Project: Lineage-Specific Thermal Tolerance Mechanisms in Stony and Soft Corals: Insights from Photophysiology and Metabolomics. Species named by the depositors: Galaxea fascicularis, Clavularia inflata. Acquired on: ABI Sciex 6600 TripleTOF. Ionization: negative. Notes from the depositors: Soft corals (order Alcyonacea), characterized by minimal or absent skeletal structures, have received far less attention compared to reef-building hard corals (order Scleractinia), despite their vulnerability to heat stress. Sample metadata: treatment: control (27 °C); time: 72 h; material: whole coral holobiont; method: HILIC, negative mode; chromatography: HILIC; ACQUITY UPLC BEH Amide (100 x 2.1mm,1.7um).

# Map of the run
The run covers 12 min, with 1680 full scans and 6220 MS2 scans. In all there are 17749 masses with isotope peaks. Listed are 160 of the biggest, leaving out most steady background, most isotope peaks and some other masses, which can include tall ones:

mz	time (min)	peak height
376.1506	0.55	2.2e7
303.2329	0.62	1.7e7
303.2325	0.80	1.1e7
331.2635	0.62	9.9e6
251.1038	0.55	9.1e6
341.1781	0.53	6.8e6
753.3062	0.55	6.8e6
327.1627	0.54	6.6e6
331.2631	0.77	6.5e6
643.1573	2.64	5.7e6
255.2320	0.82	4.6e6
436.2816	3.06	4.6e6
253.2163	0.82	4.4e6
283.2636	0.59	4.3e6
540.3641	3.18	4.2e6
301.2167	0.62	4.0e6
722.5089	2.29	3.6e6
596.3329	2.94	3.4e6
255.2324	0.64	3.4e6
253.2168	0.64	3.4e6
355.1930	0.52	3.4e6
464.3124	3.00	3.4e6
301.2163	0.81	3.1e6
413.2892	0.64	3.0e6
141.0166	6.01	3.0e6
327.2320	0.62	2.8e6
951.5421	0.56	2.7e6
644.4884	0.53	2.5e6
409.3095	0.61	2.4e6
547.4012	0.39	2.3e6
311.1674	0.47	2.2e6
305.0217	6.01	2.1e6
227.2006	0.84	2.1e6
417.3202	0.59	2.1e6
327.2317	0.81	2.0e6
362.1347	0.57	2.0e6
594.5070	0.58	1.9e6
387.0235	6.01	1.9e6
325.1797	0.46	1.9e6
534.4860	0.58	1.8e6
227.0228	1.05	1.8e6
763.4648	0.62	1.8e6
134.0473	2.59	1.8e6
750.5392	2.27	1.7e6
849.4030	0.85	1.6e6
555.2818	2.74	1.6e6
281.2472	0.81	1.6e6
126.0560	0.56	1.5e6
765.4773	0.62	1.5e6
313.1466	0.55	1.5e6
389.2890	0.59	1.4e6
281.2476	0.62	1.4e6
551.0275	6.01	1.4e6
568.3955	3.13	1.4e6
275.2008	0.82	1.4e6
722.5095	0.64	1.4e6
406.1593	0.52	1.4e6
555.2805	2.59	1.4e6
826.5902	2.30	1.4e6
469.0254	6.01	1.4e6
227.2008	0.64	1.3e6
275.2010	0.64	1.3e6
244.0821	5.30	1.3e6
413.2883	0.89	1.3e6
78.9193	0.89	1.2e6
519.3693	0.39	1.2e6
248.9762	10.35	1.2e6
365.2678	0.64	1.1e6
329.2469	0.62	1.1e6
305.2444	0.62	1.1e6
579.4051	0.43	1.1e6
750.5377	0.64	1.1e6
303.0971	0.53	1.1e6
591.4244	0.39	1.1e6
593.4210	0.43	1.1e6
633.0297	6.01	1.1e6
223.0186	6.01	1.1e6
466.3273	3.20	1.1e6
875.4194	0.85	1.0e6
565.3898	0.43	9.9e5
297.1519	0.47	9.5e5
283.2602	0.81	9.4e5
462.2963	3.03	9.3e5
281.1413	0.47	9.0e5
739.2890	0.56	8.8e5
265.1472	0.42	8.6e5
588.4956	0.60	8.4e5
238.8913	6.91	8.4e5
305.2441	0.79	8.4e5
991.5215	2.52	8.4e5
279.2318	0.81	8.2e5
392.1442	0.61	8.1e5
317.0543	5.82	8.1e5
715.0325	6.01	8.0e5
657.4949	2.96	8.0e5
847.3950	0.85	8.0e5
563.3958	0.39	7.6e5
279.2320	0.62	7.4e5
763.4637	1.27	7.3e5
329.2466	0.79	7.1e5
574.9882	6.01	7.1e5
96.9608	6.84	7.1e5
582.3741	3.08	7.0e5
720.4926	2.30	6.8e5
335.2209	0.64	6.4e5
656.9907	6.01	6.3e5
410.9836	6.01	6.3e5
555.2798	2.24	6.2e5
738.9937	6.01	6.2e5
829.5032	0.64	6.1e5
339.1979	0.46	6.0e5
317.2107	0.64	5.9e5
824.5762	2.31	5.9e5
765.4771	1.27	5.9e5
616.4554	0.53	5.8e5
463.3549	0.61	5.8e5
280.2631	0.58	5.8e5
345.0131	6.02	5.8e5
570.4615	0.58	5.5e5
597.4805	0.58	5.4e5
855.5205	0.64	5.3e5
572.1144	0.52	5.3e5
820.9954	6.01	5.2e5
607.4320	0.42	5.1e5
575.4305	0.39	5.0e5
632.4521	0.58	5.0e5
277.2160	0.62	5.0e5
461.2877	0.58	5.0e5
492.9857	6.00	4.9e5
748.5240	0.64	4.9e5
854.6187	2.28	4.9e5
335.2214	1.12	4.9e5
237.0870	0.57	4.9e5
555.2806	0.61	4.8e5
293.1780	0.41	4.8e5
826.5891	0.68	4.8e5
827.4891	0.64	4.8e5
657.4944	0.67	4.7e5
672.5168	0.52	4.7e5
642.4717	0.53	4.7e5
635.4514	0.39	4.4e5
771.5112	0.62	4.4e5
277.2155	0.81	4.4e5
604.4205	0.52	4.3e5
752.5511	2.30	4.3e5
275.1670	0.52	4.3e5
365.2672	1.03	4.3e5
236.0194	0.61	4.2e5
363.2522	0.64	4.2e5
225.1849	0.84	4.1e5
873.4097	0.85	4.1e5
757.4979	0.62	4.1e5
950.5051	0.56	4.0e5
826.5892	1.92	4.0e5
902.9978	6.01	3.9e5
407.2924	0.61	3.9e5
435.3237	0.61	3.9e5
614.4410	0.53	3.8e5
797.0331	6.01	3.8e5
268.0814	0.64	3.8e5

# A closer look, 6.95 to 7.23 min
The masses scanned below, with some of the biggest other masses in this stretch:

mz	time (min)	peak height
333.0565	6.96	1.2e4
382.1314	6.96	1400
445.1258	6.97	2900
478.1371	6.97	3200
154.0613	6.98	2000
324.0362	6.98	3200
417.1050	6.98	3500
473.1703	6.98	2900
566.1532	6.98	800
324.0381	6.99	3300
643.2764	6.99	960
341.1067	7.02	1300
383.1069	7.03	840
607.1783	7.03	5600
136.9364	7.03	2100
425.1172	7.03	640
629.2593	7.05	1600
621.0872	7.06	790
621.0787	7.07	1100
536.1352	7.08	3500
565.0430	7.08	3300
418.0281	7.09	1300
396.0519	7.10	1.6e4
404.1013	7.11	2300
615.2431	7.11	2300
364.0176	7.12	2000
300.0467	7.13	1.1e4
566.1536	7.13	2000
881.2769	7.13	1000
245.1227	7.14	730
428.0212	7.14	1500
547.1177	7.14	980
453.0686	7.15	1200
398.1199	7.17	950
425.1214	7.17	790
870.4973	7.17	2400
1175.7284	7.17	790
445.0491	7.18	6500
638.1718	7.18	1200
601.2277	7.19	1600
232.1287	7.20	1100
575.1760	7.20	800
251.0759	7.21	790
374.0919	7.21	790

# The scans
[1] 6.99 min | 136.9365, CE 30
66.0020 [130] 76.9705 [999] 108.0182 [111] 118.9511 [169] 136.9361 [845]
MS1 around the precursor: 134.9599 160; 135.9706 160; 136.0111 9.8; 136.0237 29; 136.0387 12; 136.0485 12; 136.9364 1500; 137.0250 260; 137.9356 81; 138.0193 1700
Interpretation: C2HO3S2-; most likely C2H2O3S2 as [M-H]-. No structure assigned.
Fragment ions: 136.9361: precursor | 76.9705: CHO2S-
Chance of each structure for C2H2O3S2 [M-H]-: sulfanylcarbonyloxymethanethioic S-acid, O=C(S)OC(=O)S, p=0.18 | sulfinyl(sulfinylmethoxy)methane, O=S=COC=S=O, p=0.03 | something else, p=0.79

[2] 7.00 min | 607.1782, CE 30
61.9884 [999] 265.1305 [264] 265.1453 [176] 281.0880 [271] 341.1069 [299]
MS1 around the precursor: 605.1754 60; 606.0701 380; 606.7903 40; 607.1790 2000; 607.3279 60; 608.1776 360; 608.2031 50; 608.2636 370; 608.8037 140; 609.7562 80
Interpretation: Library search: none. Tentative formulas, best first: C20H35N2O19-, score 0.10.

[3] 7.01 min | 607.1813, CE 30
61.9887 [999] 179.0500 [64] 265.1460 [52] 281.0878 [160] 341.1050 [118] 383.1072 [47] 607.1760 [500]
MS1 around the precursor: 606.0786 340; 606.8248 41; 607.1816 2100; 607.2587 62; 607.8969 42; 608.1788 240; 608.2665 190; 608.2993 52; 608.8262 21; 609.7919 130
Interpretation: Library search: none. No confident formula.

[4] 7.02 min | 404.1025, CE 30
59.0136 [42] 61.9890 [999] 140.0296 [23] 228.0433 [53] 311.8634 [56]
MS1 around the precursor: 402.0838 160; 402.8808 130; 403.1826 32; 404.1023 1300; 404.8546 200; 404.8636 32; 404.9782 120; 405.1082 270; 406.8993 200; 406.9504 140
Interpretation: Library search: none. No confident formula.

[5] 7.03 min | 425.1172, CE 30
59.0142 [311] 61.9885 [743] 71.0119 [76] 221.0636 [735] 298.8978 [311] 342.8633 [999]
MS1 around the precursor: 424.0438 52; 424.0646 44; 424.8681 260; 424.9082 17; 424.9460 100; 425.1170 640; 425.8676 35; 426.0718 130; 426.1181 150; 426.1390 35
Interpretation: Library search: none. No confident formula. Fragments with one fitting formula: 71.0119 C3H3O2-, 59.0142 C2H3O2-.

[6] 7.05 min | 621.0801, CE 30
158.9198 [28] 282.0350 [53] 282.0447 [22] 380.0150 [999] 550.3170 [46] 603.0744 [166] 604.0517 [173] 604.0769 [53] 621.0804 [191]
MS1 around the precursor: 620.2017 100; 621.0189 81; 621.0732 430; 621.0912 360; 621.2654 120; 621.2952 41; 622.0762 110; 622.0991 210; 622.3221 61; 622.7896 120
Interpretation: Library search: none. No confident formula. Losses from the precursor: NH3 to 604.0517, H2O to 603.0744.

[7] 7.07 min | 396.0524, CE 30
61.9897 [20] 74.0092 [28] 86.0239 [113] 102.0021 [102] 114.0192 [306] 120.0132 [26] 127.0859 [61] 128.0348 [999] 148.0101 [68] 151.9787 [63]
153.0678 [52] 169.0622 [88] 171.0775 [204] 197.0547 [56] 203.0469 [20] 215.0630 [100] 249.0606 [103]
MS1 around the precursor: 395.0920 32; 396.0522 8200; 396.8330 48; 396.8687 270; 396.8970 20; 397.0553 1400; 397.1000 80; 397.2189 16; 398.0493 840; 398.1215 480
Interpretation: C12H18N3O8S2-; most likely C12H19N3O8S2 as [M-H]-. No structure assigned. Likely class: Carboxylic acids and derivatives.
Fragment ions: 215.0630: C12H11N2S- | 171.0775: C7H11N2O3- | 169.0622: C7H9N2O3- | 153.0678: C7H9N2O2- | 128.0348: C5H6NO3- | 127.0859: C6H11N2O- | 114.0192: C4H4NO3- | 102.0021: C3H4NOS- | 86.0239: C3H4NO2-
Chance of each structure for C12H19N3O8S2 [M-H]-: NC(CCC(=O)NC(CSSCC(NC=O)C(=O)O)C(=O)O)C(=O)O (in silico), p=0.16 | something else, p=0.84

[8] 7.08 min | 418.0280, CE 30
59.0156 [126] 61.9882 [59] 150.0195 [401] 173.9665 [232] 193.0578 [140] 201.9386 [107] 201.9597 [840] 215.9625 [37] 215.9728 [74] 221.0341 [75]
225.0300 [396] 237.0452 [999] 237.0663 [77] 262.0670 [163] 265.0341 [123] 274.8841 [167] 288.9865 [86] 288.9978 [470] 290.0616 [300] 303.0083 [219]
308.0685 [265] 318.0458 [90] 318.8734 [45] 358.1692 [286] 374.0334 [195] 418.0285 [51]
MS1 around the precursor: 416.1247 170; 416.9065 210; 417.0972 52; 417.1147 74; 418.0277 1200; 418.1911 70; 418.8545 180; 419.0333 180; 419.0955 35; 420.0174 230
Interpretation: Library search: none. Tentative formulas, best first: C15H11F3N3O6S-, score 0.08.

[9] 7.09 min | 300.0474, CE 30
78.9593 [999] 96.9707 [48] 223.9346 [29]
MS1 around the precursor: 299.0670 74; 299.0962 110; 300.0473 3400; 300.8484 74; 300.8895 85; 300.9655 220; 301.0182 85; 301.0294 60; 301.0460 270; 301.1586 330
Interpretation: [M-H]- of C8H16NO9P; a weak lead is N-Acetyl-glucosamine 1-phosphate, CC(=O)NC1C(OP(=O)(O)O)OC(CO)C(O)C1O or something close to it.
Fragment ions: 96.9707: H2O4P- | 78.9593: O3P-
Chance of each structure for C8H16NO9P [M-H]-: N-Acetyl-glucosamine 1-phosphate, CC(=O)NC1C(OP(=O)(O)O)OC(CO)C(O)C1O, p=0.43 | CC(=O)NC1C(O)C(CO)OC(OP(=O)(O)O)C1O, p=0.04 | something else, p=0.53

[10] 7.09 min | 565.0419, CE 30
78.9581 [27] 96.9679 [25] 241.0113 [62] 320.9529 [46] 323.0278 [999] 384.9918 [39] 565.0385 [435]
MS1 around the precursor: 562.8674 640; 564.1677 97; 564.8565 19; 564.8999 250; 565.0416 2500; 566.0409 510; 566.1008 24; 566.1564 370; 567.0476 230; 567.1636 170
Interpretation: [M-H]- of C15H24N2O17P2; a weak lead is Uridine diphosphate glucose, O=c1nc(O)ccn1C1OC(COP(=O)(O)OP(=O)(O)OC2OC(CO)C(O)C(O)C2O)C(O)C1O or something close to it.

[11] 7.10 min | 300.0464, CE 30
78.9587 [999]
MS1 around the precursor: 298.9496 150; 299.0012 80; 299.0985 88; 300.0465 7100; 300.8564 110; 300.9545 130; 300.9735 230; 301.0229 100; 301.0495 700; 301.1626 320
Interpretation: Likely N-Acetyl-glucosamine 1-phosphate, CC(=O)NC1C(OP(=O)(O)O)OC(CO)C(O)C1O or a close isomer (C8H16NO9P, [M-H]-).
Fragment ions: 78.9587: O3P-
Chance of each structure for C8H16NO9P [M-H]-: N-Acetyl-glucosamine 1-phosphate, CC(=O)NC1C(OP(=O)(O)O)OC(CO)C(O)C1O, p=0.21 | CC(=O)C1(OP(=O)(O)O)OC(CO)C(O)C(O)C1N, p=0.04 | CC(=O)NC1C(O)C(CO)OC(OP(=O)(O)O)C1O, p=0.03 | something else, p=0.72

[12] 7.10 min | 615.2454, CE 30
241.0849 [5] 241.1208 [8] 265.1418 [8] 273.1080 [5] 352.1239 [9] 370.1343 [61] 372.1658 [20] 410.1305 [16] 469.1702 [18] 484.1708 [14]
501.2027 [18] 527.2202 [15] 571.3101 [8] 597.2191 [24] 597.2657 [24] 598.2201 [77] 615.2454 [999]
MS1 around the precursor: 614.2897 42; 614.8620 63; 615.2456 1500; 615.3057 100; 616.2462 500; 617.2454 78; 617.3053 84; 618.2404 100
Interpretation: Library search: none. Tentative formulas, best first: C26H39N4O13-, score 0.26; C30H39N4O8S-, score 0.18; C38H35N2O6-, score 0.10. Losses from the precursor: NH3 to 598.2201.

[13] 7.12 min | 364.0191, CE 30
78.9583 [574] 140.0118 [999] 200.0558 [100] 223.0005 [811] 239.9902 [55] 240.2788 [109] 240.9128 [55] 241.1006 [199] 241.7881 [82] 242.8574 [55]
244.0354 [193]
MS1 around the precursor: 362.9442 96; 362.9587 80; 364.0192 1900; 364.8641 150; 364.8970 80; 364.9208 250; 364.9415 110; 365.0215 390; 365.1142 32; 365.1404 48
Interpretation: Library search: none. Tentative formulas, best first: C8H16NO11P2-, score 0.52; C15H11NO8P-, score 0.24. The first would be C8H17NO11P2 as [M-H]-. Assuming C8H16NO11P2-: fragment formulas: 239.9902 C5H7NO8P-, 223.0005 C6H8O7P-, 200.0558 C8H10NO5-, 140.0118 C2H7NO4P-, 78.9583 O3P-. Losses from the precursor: C2H8NO4P to 223.0005.

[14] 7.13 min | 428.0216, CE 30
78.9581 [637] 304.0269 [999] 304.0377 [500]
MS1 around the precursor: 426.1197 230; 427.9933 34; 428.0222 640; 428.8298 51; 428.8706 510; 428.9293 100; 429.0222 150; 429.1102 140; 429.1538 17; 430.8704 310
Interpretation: Tentative composition C11H16N3O11P2-. Possibly formed in the source.
Fragment ions: 78.9581: O3P-

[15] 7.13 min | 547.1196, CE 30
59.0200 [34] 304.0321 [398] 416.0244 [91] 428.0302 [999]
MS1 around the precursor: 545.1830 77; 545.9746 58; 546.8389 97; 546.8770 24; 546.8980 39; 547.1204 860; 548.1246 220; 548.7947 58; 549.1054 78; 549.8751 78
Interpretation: Tentative composition C16H29N4O13P2-. Another ion of the same compound would help confirm this.

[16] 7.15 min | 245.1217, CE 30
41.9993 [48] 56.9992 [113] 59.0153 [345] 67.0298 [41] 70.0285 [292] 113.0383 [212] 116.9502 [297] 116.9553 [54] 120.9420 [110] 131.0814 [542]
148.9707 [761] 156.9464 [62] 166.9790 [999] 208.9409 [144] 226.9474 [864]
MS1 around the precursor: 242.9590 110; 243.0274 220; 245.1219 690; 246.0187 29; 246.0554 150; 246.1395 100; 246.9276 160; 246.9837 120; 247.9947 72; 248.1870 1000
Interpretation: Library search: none. No confident formula. Fragments with one fitting formula: 70.0285 C3H4NO-, 59.0153 C2H3O2-, 56.9992 C2HO2-.

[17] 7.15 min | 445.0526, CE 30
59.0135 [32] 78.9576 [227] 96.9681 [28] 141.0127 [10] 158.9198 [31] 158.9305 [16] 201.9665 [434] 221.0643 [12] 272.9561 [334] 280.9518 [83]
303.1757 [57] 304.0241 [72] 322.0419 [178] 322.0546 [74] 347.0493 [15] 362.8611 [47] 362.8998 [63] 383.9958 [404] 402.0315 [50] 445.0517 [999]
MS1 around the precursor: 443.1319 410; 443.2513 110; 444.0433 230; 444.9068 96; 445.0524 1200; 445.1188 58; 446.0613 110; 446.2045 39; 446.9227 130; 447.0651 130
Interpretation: [M-H]- of C11H20N4O11P2: Cdp-ethanolamine, NCCOP(=O)(O)OP(=O)(O)OCC1OC(n2ccc(N)nc2=O)C(O)C1O, or an isomer much like it. Likely class: Pyrimidine nucleotides.
Fragment ions: 445.0517: precursor | 383.9958: C9H12N3O10P2- | 272.9561: C5H7O9P2- | 96.9681: H2O4P- | 78.9576: O3P- | 59.0135: C2H3O2-
Chance of each structure for C11H20N4O11P2 [M-H]-: Cdp-ethanolamine, NCCOP(=O)(O)OP(=O)(O)OCC1OC(n2ccc(N)nc2=O)C(O)C1O, p=0.47 | something else, p=0.53

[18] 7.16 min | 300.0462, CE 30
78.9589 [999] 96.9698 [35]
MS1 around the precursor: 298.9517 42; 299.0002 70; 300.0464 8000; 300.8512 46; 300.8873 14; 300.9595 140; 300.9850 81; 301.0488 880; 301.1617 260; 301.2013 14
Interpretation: Tentative composition C8H15NO9P-.
Fragment ions: 78.9589: O3P-
Chance of each structure for C8H16NO9P [M-H]-: N-Acetyl-glucosamine 1-phosphate, CC(=O)NC1C(OP(=O)(O)O)OC(CO)C(O)C1O, p=0.15 | something else, p=0.85

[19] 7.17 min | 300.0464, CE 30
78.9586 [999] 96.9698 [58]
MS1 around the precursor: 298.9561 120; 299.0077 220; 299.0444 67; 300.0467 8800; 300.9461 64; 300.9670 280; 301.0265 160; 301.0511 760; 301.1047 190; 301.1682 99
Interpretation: C8H15NO9P-; most likely C8H16NO9P as [M-H]-. No structure assigned. Likely class: Organooxygen compounds.
Fragment ions: 96.9698: H2O4P- | 78.9586: O3P-
Chance of each structure for C8H16NO9P [M-H]-: N-Acetyl-glucosamine 1-phosphate, CC(=O)NC1C(OP(=O)(O)O)OC(CO)C(O)C1O, p=0.28 | N-Acetyl-D-Glucosamine 6-Phosphate, CC(=O)NC1C(O)OC(COP(=O)(O)O)C(O)C1O, p=0.05 | something else, p=0.67

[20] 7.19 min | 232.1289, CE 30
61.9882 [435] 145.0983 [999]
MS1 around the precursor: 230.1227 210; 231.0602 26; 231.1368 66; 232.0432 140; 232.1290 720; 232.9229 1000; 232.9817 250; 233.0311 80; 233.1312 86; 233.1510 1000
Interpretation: Tentative composition C9H18N3O4-. Likely class: Carboxylic acids and derivatives.
Fragment ions: 145.0983: C6H13N2O2-

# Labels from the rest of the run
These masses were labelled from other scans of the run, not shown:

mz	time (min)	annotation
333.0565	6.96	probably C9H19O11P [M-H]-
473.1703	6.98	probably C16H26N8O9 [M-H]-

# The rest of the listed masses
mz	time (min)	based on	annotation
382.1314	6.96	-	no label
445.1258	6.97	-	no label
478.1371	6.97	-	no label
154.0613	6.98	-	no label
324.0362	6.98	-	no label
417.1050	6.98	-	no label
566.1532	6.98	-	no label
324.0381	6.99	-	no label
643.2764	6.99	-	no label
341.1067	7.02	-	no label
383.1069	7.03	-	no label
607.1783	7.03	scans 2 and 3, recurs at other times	no label (perhaps background, or a peak's tail)
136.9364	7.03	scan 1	probably C2H2O3S2 [M-H]-
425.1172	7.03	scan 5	no label
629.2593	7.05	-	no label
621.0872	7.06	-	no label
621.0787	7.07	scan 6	no label
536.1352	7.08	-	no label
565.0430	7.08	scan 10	tentatively Uridine diphosphate glucose or an isomer, C15H24N2O17P2 [M-H]-
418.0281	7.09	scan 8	no label
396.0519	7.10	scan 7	probably C12H19N3O8S2 [M-H]-
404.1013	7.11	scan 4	no label
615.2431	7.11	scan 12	no label
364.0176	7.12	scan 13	no label
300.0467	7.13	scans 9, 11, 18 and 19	likely N-Acetyl-glucosamine 1-phosphate or an isomer, C8H16NO9P [M-H]-
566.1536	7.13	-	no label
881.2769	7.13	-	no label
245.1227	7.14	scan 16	no label
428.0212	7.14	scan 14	tentatively C11H16N3O11P2-
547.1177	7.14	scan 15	tentatively C16H29N4O13P2-
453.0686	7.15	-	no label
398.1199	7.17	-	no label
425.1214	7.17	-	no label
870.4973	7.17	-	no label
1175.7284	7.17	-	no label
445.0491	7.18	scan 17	Cdp-ethanolamine or an isomer, C11H20N4O11P2 [M-H]-
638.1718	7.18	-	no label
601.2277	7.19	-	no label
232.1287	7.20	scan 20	tentatively C9H18N3O4-
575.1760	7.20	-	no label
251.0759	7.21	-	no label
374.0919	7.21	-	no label